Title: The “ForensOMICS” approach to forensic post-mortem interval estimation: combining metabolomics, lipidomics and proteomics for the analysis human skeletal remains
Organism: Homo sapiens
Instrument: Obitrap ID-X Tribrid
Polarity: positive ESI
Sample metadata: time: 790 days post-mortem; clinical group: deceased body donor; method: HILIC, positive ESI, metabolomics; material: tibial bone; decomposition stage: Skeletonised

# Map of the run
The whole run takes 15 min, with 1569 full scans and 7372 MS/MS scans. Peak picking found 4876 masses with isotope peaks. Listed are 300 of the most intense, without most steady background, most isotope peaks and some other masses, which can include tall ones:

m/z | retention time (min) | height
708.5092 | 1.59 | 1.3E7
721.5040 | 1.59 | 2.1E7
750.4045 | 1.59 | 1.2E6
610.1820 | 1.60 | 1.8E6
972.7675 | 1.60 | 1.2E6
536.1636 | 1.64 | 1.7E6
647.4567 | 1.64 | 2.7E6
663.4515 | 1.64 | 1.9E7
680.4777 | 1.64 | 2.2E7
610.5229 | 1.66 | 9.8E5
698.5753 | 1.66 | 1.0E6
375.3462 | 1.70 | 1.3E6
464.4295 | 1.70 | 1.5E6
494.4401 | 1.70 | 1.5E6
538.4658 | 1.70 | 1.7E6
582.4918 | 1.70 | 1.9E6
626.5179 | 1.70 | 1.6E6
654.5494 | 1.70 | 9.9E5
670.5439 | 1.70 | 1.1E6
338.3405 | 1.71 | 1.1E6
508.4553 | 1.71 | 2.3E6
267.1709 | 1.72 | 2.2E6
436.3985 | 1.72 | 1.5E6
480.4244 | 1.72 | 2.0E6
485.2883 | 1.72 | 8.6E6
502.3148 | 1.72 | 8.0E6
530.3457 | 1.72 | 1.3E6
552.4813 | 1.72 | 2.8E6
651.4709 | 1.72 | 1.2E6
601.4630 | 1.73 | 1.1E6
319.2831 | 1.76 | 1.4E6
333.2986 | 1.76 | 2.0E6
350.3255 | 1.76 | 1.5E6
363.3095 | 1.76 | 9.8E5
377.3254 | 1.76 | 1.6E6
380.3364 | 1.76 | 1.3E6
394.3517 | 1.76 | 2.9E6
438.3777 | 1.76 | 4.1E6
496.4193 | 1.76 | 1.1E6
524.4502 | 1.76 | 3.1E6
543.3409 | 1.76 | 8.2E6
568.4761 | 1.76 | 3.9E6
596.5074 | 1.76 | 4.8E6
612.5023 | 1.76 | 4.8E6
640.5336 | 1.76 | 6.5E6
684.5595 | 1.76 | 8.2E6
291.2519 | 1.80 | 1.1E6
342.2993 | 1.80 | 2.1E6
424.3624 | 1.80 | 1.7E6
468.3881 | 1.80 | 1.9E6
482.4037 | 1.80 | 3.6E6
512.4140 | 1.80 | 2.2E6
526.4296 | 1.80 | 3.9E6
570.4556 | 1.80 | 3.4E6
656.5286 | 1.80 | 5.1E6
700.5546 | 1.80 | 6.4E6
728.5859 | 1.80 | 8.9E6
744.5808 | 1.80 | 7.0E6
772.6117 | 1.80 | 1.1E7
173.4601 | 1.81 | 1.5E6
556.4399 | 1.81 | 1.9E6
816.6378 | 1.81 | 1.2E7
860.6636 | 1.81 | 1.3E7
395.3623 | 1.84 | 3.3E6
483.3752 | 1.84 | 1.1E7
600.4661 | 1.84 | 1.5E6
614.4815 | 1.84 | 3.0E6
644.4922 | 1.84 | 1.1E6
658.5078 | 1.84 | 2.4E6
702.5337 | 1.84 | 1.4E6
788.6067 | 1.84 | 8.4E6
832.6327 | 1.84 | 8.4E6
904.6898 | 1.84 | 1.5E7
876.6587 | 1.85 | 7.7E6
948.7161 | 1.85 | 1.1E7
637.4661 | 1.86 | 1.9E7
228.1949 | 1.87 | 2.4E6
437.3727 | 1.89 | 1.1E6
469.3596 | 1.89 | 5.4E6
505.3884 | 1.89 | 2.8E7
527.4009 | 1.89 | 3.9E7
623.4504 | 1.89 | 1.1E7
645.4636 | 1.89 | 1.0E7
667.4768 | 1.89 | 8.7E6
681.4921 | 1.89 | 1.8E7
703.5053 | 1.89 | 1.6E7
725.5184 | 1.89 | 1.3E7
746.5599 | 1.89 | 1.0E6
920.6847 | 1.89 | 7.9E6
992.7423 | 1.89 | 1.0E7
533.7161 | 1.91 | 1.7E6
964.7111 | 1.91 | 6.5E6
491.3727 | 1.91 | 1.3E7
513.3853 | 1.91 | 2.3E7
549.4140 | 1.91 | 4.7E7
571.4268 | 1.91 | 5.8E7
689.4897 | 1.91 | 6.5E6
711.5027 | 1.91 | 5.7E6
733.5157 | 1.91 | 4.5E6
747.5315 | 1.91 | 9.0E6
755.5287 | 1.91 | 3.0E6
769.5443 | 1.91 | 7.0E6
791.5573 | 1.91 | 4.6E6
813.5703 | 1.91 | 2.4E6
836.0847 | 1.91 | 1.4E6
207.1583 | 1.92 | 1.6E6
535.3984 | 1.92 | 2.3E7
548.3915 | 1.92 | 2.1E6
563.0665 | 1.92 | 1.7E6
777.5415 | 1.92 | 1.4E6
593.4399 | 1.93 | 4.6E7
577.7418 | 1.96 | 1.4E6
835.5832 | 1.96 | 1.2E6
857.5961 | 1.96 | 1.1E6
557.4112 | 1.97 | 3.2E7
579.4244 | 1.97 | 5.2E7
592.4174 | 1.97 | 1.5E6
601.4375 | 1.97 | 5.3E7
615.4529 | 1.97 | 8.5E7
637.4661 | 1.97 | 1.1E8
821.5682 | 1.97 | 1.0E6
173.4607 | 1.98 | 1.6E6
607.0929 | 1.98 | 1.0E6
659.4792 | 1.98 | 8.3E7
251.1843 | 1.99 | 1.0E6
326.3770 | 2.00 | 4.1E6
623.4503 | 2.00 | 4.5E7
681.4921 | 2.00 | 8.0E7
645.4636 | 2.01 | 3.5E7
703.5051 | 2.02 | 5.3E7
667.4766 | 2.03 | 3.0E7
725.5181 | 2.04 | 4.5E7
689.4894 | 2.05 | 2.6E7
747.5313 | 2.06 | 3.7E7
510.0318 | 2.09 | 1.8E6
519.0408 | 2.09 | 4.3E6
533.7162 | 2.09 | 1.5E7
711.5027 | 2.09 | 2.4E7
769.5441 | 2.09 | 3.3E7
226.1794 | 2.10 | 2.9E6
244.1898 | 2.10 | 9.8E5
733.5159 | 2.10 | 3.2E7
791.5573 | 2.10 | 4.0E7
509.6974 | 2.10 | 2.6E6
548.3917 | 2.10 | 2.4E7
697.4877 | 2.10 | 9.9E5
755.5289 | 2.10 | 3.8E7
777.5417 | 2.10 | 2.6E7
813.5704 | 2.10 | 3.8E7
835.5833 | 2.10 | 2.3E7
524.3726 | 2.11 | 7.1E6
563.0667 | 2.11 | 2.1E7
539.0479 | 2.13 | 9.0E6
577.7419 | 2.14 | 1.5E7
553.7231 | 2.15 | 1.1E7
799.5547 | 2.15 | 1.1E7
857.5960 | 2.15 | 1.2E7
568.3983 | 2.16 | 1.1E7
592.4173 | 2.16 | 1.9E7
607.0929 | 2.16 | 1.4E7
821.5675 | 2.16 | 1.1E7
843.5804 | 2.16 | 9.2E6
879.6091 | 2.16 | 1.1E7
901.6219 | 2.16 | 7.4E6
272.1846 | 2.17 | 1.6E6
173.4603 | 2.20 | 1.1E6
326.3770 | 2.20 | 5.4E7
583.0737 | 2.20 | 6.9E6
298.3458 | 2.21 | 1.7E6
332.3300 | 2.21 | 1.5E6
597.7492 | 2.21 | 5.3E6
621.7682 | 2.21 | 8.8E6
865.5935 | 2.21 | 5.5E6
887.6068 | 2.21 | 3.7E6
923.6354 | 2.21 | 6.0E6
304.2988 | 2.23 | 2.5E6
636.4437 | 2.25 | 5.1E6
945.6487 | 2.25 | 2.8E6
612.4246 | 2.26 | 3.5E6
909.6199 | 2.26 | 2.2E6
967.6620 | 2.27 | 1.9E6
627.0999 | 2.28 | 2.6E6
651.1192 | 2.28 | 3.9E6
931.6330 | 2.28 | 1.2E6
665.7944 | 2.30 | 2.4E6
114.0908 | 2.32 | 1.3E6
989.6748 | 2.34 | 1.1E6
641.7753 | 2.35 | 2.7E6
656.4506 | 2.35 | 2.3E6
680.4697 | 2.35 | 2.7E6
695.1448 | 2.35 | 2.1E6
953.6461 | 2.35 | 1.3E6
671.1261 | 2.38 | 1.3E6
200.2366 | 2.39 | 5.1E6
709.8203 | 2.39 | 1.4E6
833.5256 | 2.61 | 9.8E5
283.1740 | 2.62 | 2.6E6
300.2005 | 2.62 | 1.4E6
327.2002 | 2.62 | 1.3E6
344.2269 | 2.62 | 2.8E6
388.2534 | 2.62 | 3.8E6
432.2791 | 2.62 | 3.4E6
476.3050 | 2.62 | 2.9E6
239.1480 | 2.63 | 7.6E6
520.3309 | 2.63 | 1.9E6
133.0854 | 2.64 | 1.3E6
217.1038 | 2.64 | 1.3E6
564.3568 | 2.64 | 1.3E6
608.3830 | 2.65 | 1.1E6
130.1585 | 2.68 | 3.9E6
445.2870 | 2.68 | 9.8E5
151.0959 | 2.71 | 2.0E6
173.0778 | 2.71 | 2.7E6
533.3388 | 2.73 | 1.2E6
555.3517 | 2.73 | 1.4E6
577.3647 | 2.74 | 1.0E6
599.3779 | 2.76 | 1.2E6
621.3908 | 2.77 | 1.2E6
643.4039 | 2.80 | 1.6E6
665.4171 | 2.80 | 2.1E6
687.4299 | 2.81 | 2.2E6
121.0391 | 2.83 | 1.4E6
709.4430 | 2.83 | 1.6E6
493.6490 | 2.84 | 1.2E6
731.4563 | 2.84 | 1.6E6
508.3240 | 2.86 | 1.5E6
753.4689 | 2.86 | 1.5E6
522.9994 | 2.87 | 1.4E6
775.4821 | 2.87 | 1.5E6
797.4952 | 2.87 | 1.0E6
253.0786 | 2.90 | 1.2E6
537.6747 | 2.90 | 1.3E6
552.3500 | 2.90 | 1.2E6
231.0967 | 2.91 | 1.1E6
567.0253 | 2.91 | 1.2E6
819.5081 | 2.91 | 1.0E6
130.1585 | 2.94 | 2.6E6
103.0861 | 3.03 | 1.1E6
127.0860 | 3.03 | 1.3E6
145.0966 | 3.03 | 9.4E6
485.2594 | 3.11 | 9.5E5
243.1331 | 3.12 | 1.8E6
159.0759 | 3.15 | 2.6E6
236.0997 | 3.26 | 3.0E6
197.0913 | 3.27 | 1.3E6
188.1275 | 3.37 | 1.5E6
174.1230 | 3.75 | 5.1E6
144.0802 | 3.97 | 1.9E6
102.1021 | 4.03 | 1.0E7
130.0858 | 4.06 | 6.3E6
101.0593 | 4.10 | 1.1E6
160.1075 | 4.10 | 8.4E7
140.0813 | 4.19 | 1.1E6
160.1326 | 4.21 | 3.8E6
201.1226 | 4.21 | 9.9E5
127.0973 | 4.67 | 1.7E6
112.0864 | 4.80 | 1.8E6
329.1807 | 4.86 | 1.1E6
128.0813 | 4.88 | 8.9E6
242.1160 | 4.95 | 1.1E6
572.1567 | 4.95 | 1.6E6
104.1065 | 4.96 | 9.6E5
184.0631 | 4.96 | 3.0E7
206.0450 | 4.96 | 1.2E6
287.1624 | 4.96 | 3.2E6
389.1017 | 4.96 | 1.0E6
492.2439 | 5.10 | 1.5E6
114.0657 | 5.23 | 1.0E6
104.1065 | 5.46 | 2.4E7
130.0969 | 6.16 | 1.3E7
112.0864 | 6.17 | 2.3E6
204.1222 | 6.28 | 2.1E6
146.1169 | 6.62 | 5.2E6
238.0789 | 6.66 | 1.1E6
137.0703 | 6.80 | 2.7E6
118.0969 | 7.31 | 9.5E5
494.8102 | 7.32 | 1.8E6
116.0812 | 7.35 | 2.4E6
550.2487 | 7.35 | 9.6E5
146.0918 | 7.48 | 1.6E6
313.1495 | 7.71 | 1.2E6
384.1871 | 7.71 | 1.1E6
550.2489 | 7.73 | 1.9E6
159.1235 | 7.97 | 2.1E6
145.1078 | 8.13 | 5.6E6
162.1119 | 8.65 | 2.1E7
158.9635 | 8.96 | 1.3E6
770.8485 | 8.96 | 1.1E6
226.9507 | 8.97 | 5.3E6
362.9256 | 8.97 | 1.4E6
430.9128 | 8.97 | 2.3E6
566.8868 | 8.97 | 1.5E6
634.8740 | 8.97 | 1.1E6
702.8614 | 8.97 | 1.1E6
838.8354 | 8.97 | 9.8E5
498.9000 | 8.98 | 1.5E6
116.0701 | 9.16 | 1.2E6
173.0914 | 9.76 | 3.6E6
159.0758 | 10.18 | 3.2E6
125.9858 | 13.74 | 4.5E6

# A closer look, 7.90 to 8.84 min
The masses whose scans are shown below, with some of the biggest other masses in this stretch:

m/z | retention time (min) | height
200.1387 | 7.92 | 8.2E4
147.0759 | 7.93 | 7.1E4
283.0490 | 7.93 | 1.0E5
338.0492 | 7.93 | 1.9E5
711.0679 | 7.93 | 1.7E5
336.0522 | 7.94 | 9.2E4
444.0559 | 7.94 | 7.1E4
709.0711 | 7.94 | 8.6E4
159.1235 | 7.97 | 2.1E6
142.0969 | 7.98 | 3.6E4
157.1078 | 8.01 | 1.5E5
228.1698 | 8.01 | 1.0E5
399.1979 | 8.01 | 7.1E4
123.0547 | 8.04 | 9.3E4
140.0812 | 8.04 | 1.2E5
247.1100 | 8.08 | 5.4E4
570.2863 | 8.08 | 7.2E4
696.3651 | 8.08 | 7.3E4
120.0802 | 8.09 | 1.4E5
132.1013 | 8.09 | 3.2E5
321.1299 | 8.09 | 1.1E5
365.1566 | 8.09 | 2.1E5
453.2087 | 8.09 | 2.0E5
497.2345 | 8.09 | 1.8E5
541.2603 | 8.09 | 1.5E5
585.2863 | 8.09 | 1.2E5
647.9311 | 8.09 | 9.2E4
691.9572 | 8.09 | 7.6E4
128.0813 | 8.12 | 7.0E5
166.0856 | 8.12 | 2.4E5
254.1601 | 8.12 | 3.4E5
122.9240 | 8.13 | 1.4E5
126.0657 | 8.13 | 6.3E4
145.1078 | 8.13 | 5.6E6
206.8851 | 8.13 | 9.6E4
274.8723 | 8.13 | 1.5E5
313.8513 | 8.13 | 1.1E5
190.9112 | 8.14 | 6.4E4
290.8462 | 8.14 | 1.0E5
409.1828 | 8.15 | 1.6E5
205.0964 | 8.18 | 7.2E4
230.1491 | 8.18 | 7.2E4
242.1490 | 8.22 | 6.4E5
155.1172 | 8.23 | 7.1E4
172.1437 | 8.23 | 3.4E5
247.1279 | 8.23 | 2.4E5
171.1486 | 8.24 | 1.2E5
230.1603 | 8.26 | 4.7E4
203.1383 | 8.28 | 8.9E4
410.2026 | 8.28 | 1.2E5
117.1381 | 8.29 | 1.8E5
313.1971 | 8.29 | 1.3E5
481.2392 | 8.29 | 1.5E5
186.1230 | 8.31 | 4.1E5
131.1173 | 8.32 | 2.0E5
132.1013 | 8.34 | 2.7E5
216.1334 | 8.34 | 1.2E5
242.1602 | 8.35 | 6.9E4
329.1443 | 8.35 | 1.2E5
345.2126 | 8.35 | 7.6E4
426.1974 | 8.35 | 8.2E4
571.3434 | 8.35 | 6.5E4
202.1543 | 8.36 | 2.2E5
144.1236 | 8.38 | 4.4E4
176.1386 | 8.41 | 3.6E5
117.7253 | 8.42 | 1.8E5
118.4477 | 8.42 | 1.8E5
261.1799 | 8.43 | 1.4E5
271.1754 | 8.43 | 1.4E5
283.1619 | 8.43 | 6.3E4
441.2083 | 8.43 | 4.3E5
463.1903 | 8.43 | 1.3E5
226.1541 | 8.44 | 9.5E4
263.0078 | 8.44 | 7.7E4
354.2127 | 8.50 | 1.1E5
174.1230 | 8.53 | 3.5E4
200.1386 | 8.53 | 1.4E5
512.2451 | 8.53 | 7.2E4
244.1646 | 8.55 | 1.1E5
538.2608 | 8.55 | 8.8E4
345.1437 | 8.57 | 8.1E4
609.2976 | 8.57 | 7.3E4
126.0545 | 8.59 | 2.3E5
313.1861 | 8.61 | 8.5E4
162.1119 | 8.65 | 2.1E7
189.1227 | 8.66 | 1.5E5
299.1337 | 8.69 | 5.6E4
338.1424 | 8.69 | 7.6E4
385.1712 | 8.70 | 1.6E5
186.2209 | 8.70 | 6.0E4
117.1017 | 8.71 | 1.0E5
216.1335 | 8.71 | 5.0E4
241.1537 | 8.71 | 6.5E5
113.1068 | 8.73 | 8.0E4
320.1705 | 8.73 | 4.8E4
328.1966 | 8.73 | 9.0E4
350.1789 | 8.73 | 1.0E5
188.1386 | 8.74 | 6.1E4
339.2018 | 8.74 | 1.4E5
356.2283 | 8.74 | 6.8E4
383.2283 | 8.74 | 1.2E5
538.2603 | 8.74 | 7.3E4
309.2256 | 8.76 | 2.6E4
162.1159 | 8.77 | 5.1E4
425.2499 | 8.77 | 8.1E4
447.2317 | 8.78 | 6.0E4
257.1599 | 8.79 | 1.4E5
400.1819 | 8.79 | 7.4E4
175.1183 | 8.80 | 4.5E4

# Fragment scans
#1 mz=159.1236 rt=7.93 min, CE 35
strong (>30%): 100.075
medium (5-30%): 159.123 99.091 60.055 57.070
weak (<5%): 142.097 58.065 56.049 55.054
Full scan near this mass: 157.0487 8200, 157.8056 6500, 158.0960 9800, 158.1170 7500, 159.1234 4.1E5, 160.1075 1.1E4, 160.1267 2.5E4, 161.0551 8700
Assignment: C6H15N4O+; most likely C6H14N4O as [M+H]+. No structure assigned.
Annotated peaks:
57.070 = C4H9+
99.091 = C5H11N2+
100.075 = C5H10NO+
142.097 = C6H12N3O+
159.123 = precursor

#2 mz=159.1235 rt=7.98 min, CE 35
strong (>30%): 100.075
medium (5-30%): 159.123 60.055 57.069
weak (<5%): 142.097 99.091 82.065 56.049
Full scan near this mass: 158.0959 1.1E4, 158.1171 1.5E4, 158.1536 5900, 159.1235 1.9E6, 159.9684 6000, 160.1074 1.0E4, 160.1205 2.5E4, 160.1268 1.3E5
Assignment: C6H15N4O+; most likely C6H14N4O as [M+H]+. No structure assigned.
Annotated peaks:
57.069 = C4H9+
99.091 = C5H11N2+
100.075 = C5H10NO+
159.123 = precursor

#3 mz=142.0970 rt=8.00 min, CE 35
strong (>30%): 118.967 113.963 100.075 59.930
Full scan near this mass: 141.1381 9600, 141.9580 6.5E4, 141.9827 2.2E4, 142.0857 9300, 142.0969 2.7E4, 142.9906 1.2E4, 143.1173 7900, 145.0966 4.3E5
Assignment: Appears at about the same time as scan 1, and the two masses fit one molecule, C6H14N4O, as [M+H]+ there and [M+H-NH3]+ here. So this ion is probably C6H12N3O+.

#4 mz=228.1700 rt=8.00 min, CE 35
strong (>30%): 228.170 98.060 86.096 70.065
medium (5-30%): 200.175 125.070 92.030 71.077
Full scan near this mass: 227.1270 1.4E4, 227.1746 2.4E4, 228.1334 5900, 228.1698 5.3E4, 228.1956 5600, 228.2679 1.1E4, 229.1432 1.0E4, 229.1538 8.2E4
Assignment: C11H22N3O2+; most likely C11H21N3O2 as [M+H]+. No structure assigned. Likely class: Carboxylic acids and derivatives.
Chance of each structure for C11H21N3O2 [M+H]+:
NCCCCCNC(=O)C1CCCN1C=O (in silico) 20%
other 80%
Annotated peaks:
70.065 = C4H8N+
86.096 = C5H12N+
98.060 = C5H8NO+
125.070 = C6H9N2O+
200.175 = C10H22N3O+
228.170 = precursor

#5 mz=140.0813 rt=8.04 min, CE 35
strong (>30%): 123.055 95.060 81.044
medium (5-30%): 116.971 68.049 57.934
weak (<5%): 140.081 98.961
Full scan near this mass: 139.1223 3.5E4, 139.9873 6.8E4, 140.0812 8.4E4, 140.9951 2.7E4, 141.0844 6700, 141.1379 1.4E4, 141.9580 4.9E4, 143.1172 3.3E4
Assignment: Composition C6H10N3O+; not identified further.
Annotated peaks:
68.049 = C4H6N+
81.044 = C4H5N2+
95.060 = C5H7N2+
123.055 = C6H7N2O+
140.081 = precursor

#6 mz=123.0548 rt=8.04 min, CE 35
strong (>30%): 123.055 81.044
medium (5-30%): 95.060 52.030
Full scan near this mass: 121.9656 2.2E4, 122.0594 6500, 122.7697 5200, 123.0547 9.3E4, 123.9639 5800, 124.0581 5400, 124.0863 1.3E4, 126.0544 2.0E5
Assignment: C6H7N2O+; most likely C6H6N2O as [M+H]+. No structure assigned.
Chance of each structure:
2-Acetylpyrazine, CC(=O)c1cnccn1 as [M+H]+ 8%
imidazole propionate, O=C(O)CCc1c[nH]cn1 as [M+H-H2O]+ 7%
1-pyrimidin-2-ylethenol, C=C(O)c1ncccn1 as [M+H]+ 3%
other 82%
Annotated peaks:
81.044 = C4H5N2+
95.060 = C5H7N2+
123.055 = precursor

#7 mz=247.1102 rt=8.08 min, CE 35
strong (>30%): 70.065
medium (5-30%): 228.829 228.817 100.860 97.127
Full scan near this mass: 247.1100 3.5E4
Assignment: Tentative composition C10H19N2O3S+. Likely class: Carboxylic acids and derivatives.
Annotated peaks:
70.065 = C4H8N+

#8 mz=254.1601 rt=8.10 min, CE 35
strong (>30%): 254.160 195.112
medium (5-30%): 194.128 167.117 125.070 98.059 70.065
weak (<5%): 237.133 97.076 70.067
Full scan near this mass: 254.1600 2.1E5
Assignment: Composition C11H20N5O2+; not identified further. Likely class: Carboxylic acids and derivatives.
Annotated peaks:
70.065 = C4H8N+
98.059 = C5H8NO+
125.070 = C6H9N2O+
167.117 = C9H15N2O+
194.128 = C10H16N3O+
195.112 = C10H15N2O2+
237.133 = C11H17N4O2+
254.160 = precursor

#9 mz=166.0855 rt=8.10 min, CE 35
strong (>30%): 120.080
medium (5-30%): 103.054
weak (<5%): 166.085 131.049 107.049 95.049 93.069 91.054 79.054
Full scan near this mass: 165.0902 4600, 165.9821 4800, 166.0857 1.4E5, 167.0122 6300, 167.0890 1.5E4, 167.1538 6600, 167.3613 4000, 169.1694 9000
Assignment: C9H11NO2, seen as [M+H]+. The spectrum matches Phenylalanine, NC(Cc1ccccc1)C(=O)O (MSI level 2). Belongs to Organic acids and derivatives / Carboxylic acids and derivatives.
Annotated peaks:
79.054 = C6H7+
91.054 = C7H7+
93.069 = C7H9+
95.049 = C6H7O+
103.054 = C8H7+
107.049 = C7H7O+
120.080 = C8H10N+
166.085 = precursor

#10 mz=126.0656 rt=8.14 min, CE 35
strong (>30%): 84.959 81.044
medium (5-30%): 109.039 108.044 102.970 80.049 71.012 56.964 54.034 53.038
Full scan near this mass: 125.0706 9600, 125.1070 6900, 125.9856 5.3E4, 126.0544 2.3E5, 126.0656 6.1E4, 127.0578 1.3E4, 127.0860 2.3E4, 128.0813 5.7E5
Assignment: C5H8N3O+; most likely C5H7N3O as [M+H]+. No structure assigned. The spectrum may be mixed.
Chance of each structure for C5H7N3O [M+H]+:
2-(1H-imidazol-5-yl)acetamide, NC(=O)Cc1cnc[nH]1 33%
1,2-dihydropyrazine-2-carboxamide, NC(=O)C1C=NC=CN1 9%
other 58%
Annotated peaks:
53.038 = C4H5+
54.034 = C3H4N+
81.044 = C4H5N2+
109.039 = C5H5N2O+

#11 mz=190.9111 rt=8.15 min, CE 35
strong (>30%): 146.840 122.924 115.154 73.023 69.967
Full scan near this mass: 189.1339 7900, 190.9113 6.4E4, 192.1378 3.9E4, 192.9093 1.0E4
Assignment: Likely inorganic or metal-containing ion.

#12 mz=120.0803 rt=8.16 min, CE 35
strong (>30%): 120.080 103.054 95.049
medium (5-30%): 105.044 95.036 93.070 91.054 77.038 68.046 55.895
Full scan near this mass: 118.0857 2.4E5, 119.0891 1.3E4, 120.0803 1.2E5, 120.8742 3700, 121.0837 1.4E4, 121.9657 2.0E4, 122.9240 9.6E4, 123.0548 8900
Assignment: Elutes with scan 9, whose fragments include this mass, so it may be a piece formed before the scan. Without that clue: Composition C8H10N+; not identified further. Possibly formed in the source.
Annotated peaks:
77.038 = C6H5+
91.054 = C7H7+
93.070 = C7H9+
103.054 = C8H7+
120.080 = precursor

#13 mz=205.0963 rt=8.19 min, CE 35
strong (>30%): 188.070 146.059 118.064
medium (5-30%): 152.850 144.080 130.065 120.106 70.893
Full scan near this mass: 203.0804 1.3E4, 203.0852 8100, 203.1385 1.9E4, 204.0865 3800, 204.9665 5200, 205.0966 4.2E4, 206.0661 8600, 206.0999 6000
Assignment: Formula C11H12N2O2, ion [M+H]+. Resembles Tryptophan (NC(Cc1c[nH]c2ccccc12)C(=O)O) but not peak for peak; possibly an isomer. Could also be O=C(O)CNCc1c[nH]c2ccccc12. Belongs to Organoheterocyclic compounds / Indoles and derivatives.
Annotated peaks:
118.064 = C8H8N+
130.065 = C9H8N+
144.080 = C10H10N+
146.059 = C9H8NO+
188.070 = C11H10NO2+

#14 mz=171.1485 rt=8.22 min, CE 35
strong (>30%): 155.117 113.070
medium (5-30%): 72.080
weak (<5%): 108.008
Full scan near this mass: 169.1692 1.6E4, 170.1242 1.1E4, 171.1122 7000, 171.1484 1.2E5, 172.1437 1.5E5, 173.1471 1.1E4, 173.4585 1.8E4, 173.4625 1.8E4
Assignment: Composition C9H19N2O+; not identified further.
Annotated peaks:
72.080 = C4H10N+
113.070 = C5H9N2O+
155.117 = C8H15N2O+

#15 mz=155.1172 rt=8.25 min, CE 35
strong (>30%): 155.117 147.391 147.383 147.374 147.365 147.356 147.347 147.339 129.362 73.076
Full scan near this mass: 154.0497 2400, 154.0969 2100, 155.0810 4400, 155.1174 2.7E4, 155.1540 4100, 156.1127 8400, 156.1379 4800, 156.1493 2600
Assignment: Composition C8H15N2O+; not identified further. This scan alone may not settle the call. Some main peaks are unassigned, so the spectrum may be mixed.

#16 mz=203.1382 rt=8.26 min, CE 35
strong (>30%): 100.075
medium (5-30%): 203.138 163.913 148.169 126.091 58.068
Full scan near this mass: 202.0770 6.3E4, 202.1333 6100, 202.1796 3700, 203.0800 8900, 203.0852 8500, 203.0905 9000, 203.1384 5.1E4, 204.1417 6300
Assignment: C9H19N2O3+; most likely C9H18N2O3 as [M+H]+. No structure assigned.
Chance of each structure for C9H18N2O3 [M+H]+:
N-Acetylisoputreanine, CC(=O)NCCCNCCCC(=O)O 28%
other 72%
Annotated peaks:
100.075 = C5H10NO+
126.091 = C7H12NO+
203.138 = precursor

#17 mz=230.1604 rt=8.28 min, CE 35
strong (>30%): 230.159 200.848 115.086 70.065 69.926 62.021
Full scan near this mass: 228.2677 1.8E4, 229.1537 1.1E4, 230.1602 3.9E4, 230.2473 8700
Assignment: Composition C9H20N5O2+; not identified further. This scan alone may not settle the call.

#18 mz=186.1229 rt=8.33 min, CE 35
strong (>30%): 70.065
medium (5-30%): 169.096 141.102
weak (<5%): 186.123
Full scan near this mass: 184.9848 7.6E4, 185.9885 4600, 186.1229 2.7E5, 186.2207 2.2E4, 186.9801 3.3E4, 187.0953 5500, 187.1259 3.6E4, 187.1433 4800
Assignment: Composition C8H16N3O2+; not identified further. Likely class: Carboxylic acids and derivatives.
Annotated peaks:
70.065 = C4H8N+
141.102 = C7H13N2O+
169.096 = C8H13N2O2+
186.123 = precursor

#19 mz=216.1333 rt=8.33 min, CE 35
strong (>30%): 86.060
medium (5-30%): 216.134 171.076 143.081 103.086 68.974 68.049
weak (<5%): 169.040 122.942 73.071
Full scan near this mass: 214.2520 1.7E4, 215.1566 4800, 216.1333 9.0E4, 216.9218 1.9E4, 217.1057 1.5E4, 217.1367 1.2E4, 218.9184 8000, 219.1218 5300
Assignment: C9H18N3O3+; most likely C9H17N3O3 as [M+H]+. No structure assigned. Likely class: Carboxylic acids and derivatives.
Chance of each structure for C9H17N3O3 [M+H]+:
CCNC(=O)CNC(=O)C1CC(O)CN1 43%
CN(C)C(=O)CNC(=O)C1CC(O)CN1 36%
other 21%
Annotated peaks:
68.049 = C4H6N+
86.060 = C4H8NO+
103.086 = C4H11N2O+
143.081 = C6H11N2O2+
171.076 = C7H11N2O3+
216.134 = precursor

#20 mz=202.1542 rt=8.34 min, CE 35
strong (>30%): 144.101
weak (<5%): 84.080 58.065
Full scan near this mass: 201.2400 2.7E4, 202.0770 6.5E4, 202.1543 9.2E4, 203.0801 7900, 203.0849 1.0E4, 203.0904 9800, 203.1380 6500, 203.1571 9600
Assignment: Composition C9H20N3O2+; not identified further.
Annotated peaks:
58.065 = C3H8N+
144.101 = C7H14NO2+

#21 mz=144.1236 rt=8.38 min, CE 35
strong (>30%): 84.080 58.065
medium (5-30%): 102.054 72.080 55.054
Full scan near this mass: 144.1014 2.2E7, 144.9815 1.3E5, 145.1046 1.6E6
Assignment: Tentative composition C5H14N5+. The spectrum may be mixed.
Annotated peaks:
58.065 = C3H8N+

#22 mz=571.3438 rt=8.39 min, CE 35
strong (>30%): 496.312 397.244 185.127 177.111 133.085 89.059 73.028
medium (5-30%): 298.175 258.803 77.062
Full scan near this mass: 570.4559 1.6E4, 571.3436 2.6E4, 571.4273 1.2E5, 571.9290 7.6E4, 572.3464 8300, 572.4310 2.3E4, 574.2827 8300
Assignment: Neutral losses: C2H5NO2 to 496.312. Ranked ion formulas (unconfirmed): C29H48N4NaO6+ 0.12. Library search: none. The spectrum may be mixed.

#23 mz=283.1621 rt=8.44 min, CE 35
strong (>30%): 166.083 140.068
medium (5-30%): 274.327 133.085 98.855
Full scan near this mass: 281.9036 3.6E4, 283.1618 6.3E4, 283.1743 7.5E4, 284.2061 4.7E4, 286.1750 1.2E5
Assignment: Tentative composition C12H24N2NaO4+. Likely class: Carboxylic acids and derivatives. The spectrum may be mixed.
Annotated peaks:
133.085 = C6H13O3+
140.068 = C5H11NNaO2+
166.083 = C7H13NNaO2+

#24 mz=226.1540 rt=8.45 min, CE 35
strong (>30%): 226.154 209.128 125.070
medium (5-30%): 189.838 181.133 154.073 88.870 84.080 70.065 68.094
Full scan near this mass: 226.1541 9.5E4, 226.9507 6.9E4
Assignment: C11H20N3O2+; most likely C11H19N3O2 as [M+H]+. No structure assigned. Likely class: Carboxylic acids and derivatives.
Annotated peaks:
70.065 = C4H8N+
84.080 = C5H10N+
125.070 = C6H9N2O+
154.073 = C7H10N2O2+•
181.133 = C10H17N2O+
209.128 = C11H17N2O2+
226.154 = precursor

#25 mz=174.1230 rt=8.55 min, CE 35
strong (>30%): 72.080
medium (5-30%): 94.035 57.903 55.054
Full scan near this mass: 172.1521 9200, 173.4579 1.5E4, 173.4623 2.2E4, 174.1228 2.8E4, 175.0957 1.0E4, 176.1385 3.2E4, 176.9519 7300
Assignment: C7H16N3O2+; most likely C7H15N3O2 as [M+H]+. No structure assigned. Likely class: Carboxylic acids and derivatives.
Annotated peaks:
55.054 = C4H7+
72.080 = C4H10N+

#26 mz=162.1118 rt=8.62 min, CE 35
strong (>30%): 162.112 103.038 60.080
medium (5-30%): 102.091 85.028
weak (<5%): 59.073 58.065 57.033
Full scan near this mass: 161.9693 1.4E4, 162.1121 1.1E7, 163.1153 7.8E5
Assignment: Composition C7H16NO3+; not identified further. Likely class: Organonitrogen compounds.
Annotated peaks:
57.033 = C3H5O+
58.065 = C3H8N+
60.080 = C3H10N+
85.028 = C4H5O2+
102.091 = C5H12NO+
103.038 = C4H7O3+
162.112 = precursor

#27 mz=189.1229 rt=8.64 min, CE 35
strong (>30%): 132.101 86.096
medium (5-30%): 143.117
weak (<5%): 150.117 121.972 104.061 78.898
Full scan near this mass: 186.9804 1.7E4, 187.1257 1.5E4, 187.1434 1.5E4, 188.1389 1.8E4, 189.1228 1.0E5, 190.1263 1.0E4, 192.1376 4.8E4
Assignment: C8H17N2O3+; most likely C8H16N2O3 as [M+H]+. No structure assigned. Likely class: Carboxylic acids and derivatives.
Chance of each structure for C8H16N2O3 [M+H]+:
Gly-Ile, CCC(C)C(NC(=O)CN)C(=O)O 15%
Gly-Leu, CC(C)CC(NC(=O)CN)C(=O)O 12%
other 73%
Annotated peaks:
86.096 = C5H12N+
132.101 = C6H14NO2+
143.117 = C7H15N2O+

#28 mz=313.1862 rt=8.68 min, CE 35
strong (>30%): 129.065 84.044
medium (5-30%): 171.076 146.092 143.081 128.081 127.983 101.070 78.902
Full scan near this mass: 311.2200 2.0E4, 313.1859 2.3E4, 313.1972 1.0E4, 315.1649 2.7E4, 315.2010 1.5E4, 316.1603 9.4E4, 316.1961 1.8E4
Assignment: Tentative composition C14H25N4O4+.
Chance of each structure for C14H24N4O4 [M+H]+:
CC(=O)NC(CCC(N)=O)C(=O)NC(=O)NC1CCCCC1 (in silico) 10%
other 90%
Annotated peaks:
84.044 = C4H6NO+
101.070 = C4H9N2O+
128.081 = C5H10N3O+
129.065 = C5H9N2O2+
143.081 = C6H11N2O2+
146.092 = C5H12N3O2+
171.076 = C7H11N2O3+

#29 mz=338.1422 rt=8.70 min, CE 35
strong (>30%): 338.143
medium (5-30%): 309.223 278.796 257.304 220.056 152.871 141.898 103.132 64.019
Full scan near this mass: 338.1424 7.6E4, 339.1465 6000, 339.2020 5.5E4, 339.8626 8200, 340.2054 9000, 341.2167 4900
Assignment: Composition C12H21N5NaO5+; not identified further. This scan alone may not settle the call.

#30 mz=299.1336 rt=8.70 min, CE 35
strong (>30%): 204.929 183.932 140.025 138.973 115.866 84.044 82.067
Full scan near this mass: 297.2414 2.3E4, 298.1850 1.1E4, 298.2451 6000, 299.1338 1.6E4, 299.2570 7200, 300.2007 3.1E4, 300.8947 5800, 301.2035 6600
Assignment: Composition C12H19N4O5+; not identified further. This scan alone may not settle the call. Some main peaks are unassigned, so the spectrum may be mixed.

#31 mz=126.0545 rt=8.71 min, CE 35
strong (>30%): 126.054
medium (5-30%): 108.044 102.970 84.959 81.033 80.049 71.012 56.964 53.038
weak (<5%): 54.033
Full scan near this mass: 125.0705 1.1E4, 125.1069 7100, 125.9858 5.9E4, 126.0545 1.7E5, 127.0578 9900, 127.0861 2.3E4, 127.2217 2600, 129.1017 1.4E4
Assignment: Composition C6H8NO2+; not identified further. Possibly formed in the source.
Annotated peaks:
53.038 = C4H5+
54.033 = C3H4N+
71.012 = C3H3O2+
80.049 = C5H6N+
81.033 = C5H5O+
108.044 = C6H6NO+
126.054 = precursor

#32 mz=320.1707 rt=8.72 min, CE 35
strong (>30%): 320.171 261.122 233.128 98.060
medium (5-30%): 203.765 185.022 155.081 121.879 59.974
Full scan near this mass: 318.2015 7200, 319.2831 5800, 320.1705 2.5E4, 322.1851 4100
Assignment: [M+H]+ of C15H21N5O3; a weak lead is N=C(N)NCCCC1NC(=O)C(Cc2ccc(O)cc2)NC1=O or something close to it.
Annotated peaks:
98.060 = C5H8NO+
155.081 = C7H11N2O2+
233.128 = C13H17N2O2+
261.122 = C14H17N2O3+
320.171 = precursor

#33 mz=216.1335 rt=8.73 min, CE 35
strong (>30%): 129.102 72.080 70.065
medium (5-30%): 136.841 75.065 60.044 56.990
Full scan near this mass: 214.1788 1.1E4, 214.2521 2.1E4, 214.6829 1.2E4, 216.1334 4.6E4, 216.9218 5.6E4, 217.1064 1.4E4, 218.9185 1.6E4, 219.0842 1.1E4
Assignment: C9H18N3O3+; most likely C9H17N3O3 as [M+H]+. No structure assigned. Likely class: Carboxylic acids and derivatives.
Annotated peaks:
60.044 = C2H6NO+
70.065 = C4H8N+
72.080 = C4H10N+
129.102 = C6H13N2O+

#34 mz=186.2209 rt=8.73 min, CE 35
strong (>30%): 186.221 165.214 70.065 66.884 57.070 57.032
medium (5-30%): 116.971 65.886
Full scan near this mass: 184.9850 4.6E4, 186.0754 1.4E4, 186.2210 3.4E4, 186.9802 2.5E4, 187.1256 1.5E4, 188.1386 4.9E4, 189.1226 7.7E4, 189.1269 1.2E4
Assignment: Composition C12H28N+; not identified further.

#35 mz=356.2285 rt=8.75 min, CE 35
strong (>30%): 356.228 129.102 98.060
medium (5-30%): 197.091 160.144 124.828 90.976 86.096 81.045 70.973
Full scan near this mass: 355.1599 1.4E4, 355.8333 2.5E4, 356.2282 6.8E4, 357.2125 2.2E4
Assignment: Tentative composition C16H30N5O4+. Another ion of the same compound would help confirm this.
Annotated peaks:
81.045 = C4H5N2+
86.096 = C5H12N+
98.060 = C5H8NO+
129.102 = C6H13N2O+
160.144 = C7H18N3O+
197.091 = C9H13N2O3+
356.228 = precursor

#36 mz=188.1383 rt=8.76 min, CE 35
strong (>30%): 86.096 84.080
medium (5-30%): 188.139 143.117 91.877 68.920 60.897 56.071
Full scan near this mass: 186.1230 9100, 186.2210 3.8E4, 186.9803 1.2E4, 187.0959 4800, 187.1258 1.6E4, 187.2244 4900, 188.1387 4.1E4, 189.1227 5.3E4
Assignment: C8H18N3O2+; most likely C8H17N3O2 as [M+H]+. No structure assigned. Likely class: Carboxylic acids and derivatives.
Annotated peaks:
84.080 = C5H10N+
86.096 = C5H12N+
143.117 = C7H15N2O+
188.139 = precursor

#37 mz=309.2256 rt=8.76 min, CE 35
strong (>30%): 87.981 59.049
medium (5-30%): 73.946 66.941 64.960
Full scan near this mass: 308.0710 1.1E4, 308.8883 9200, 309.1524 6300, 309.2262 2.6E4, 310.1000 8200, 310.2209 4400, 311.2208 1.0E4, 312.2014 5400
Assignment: Tentative composition C15H33O6+. This scan alone may not settle the call. Some main peaks are unassigned, so the spectrum may be mixed.

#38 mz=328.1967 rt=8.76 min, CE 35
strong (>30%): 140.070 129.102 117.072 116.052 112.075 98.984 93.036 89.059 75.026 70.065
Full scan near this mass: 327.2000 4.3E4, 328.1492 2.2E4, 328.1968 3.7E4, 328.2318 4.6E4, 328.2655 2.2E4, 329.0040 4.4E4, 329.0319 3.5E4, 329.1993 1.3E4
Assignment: Tentative composition C14H26N5O4+. This scan alone may not settle the call. Some main peaks are unassigned, so the spectrum may be mixed. The spectrum may be mixed.

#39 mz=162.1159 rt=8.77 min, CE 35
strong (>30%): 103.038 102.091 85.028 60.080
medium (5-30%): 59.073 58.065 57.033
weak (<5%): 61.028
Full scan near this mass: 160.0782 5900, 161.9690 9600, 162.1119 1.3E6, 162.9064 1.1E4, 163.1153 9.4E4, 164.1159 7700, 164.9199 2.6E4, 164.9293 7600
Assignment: No formula scored well. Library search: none. The spectrum may be mixed.

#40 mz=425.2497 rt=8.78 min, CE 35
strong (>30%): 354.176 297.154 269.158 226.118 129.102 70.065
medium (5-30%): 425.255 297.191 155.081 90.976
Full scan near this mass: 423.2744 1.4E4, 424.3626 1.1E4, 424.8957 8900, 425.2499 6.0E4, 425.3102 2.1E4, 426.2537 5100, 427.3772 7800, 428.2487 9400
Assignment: C19H33N6O5+; most likely C19H32N6O5 as [M+H]+. No structure assigned. This scan alone may not settle the call.
Annotated peaks:
70.065 = C4H8N+
129.102 = C6H13N2O+
155.081 = C7H11N2O2+
226.118 = C10H16N3O3+
269.158 = C12H21N4O3+
297.154 = C13H21N4O4+
354.176 = C15H24N5O5+

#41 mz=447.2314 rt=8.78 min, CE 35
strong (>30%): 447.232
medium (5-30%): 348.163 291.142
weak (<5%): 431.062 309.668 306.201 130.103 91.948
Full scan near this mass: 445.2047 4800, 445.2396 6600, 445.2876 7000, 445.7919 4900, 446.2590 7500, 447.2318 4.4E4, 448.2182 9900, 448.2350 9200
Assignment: Elutes with scan 40, and the two masses fit one molecule, C19H32N6O5, as [M+H]+ there and [M+Na]+ here. That would make the ion C19H32N6NaO5+.
Annotated peaks:
291.142 = C14H22NNaO4+•
447.232 = precursor

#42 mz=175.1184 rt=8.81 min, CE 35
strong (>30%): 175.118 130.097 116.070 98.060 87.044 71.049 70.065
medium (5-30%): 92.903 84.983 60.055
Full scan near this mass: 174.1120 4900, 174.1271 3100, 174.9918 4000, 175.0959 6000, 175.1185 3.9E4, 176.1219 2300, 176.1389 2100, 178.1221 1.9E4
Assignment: [M+H]+ of C6H14N4O2; best candidate, uncertain: Arginine, NC(N)=NCCCC(N)C(=O)O.
Chance of each structure for C6H14N4O2 [M+H]+:
Arginine, NC(N)=NCCCC(N)C(=O)O 57%
5-amino-5-(diaminomethylideneamino)pentanoic acid, NC(N)=NC(N)CCCC(=O)O 4%
other 39%
Annotated peaks:
70.065 = C4H8N+
71.049 = C4H7O+
87.044 = C4H7O2+
98.060 = C5H8NO+
116.070 = C5H10NO2+
130.097 = C5H12N3O+
175.118 = precursor

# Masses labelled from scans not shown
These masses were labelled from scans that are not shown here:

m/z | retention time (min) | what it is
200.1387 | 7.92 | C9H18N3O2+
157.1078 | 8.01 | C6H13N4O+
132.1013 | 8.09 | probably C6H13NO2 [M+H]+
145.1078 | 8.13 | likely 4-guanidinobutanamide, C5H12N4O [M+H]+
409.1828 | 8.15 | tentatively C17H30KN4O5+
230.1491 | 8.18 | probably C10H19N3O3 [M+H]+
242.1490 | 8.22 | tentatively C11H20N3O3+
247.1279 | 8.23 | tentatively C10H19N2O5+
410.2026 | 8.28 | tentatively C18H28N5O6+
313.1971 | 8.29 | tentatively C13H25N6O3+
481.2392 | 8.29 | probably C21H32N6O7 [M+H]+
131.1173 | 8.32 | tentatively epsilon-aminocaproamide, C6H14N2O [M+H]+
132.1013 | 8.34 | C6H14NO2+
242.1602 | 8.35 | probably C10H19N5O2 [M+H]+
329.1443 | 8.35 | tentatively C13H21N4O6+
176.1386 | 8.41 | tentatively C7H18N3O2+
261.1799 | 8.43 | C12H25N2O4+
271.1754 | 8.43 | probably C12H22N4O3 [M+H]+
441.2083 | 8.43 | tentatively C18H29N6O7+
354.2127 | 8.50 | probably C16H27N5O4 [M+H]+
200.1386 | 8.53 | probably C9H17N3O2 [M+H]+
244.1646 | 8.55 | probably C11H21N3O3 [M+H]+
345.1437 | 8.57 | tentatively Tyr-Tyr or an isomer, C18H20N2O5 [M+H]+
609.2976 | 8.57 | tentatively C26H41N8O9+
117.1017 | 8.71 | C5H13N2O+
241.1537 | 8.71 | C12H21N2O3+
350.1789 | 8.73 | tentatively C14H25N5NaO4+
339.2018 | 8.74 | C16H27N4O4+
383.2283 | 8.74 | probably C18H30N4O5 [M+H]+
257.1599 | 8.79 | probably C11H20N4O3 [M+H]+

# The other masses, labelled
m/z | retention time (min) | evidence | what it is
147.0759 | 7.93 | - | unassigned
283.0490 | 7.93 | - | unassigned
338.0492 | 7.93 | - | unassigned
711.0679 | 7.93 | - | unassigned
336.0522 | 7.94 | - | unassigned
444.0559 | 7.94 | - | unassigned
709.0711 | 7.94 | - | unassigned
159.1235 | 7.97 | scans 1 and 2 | probably C6H14N4O [M+H]+
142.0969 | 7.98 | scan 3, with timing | probably [M+H-NH3]+ of the molecule that gives 159.1235 (C6H14N4O)
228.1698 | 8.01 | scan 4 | probably C11H21N3O2 [M+H]+
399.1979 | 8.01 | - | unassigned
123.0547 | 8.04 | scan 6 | probably C6H6N2O [M+H]+
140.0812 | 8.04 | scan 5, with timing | probably [M+NH4]+ of the molecule that gives 123.0547 (C6H6N2O)
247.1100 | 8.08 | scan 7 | tentatively C10H19N2O3S+
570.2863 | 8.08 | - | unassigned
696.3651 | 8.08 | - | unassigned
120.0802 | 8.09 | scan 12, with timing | C8H10N+, probably an in-source fragment of the molecule that gives 166.0856 (putatively Phenylalanine)
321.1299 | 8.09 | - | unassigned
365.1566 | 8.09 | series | probably a PEG-type polymer or detergent, one of a series with steps of C2H4O
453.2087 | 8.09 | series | probably a PEG-type polymer or detergent, one of a series with steps of C2H4O
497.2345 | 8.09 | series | probably a PEG-type polymer or detergent, one of a series with steps of C2H4O
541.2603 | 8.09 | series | probably a PEG-type polymer or detergent, one of a series with steps of C2H4O
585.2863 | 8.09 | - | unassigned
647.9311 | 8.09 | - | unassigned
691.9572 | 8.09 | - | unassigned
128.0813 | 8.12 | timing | probably [M+H-NH3]+ of the molecule that gives 145.1078 (likely 4-guanidinobutanamide)
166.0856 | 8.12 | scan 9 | putatively Phenylalanine, C9H11NO2 [M+H]+
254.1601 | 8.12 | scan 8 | C11H20N5O2+
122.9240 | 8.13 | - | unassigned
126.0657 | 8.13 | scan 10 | probably C5H7N3O [M+H]+ (the spectrum may be mixed)
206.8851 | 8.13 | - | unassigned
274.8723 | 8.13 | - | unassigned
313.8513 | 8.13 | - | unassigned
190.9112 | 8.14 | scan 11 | probably an inorganic or metal-containing ion
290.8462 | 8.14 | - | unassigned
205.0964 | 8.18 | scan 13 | tentatively Tryptophan or an isomer, C11H12N2O2 [M+H]+
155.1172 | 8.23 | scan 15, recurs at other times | probably C8H15N2O+ (the spectrum may be mixed) (perhaps background, or a peak's tail)
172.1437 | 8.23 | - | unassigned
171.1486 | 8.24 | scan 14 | C9H19N2O+
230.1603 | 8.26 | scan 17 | probably C9H20N5O2+
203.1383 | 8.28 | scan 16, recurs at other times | probably C9H18N2O3 [M+H]+ (perhaps background, or a peak's tail)
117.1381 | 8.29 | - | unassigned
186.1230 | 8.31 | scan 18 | C8H16N3O2+
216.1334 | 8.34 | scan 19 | probably C9H17N3O3 [M+H]+
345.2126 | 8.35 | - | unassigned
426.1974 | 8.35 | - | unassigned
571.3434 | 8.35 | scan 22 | unassigned
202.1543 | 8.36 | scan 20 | C9H20N3O2+
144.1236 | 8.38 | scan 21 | tentatively C5H14N5+ (the spectrum may be mixed)
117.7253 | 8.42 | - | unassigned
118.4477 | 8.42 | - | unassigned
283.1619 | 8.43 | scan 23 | tentatively C12H24N2NaO4+ (the spectrum may be mixed)
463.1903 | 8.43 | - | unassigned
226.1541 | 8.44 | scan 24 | probably C11H19N3O2 [M+H]+
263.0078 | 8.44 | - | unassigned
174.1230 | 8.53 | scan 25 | probably C7H15N3O2 [M+H]+
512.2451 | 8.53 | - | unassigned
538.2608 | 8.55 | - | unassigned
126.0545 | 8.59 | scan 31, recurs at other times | C6H8NO2+ (perhaps background, or a peak's tail)
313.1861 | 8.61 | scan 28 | tentatively C14H25N4O4+
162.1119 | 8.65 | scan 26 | C7H16NO3+
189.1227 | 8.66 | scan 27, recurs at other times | probably C8H16N2O3 [M+H]+ (perhaps background, or a peak's tail)
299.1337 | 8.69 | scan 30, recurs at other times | probably C12H19N4O5+ (the spectrum may be mixed) (perhaps background, or a peak's tail)
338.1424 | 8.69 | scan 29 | probably C12H21N5NaO5+
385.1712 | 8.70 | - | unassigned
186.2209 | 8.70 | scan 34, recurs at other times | probably C12H28N+ (perhaps background, or a peak's tail)
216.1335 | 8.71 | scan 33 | probably C9H17N3O3 [M+H]+
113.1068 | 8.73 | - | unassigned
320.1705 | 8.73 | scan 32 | tentatively N=C(N)NCCCC1NC(=O)C(Cc2ccc(O)cc2)NC1=O or an isomer, C15H21N5O3 [M+H]+
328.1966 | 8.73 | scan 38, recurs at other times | tentatively C14H26N5O4+ (the spectrum may be mixed) (perhaps background, or a peak's tail)
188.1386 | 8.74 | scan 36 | probably C8H17N3O2 [M+H]+
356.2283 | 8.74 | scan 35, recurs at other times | tentatively C16H30N5O4+ (perhaps background, or a peak's tail)
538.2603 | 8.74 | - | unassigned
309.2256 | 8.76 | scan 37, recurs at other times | tentatively C15H33O6+ (the spectrum may be mixed) (perhaps background, or a peak's tail)
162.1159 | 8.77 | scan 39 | unassigned
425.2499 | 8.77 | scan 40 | probably C19H32N6O5 [M+H]+
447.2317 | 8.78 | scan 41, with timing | probably [M+Na]+ of the molecule that gives 425.2499 (C19H32N6O5)
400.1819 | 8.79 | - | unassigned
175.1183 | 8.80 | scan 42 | tentatively Arginine, C6H14N4O2 [M+H]+

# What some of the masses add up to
- At 7.97 min, 2 masses probably come from one molecule, C6H14N4O: 159.1235 [M+H]+ and 142.0969 [M+H-NH3]+.
- At 8.04 min, 2 masses probably come from one molecule, C6H6N2O: 123.0547 [M+H]+ and 140.0812 [M+NH4]+.
- At 8.12 min, 2 masses probably come from one molecule, putatively Phenylalanine (C9H11NO2): 166.0856 [M+H]+ and 120.0802 fragment.
- At 8.13 min, 2 masses probably come from one molecule, likely 4-guanidinobutanamide (C5H12N4O): 145.1078 [M+H]+ and 128.0813 [M+H-NH3]+.
- At 8.77 min, 2 masses probably come from one molecule, C19H32N6O5: 425.2499 [M+H]+ and 447.2317 [M+Na]+.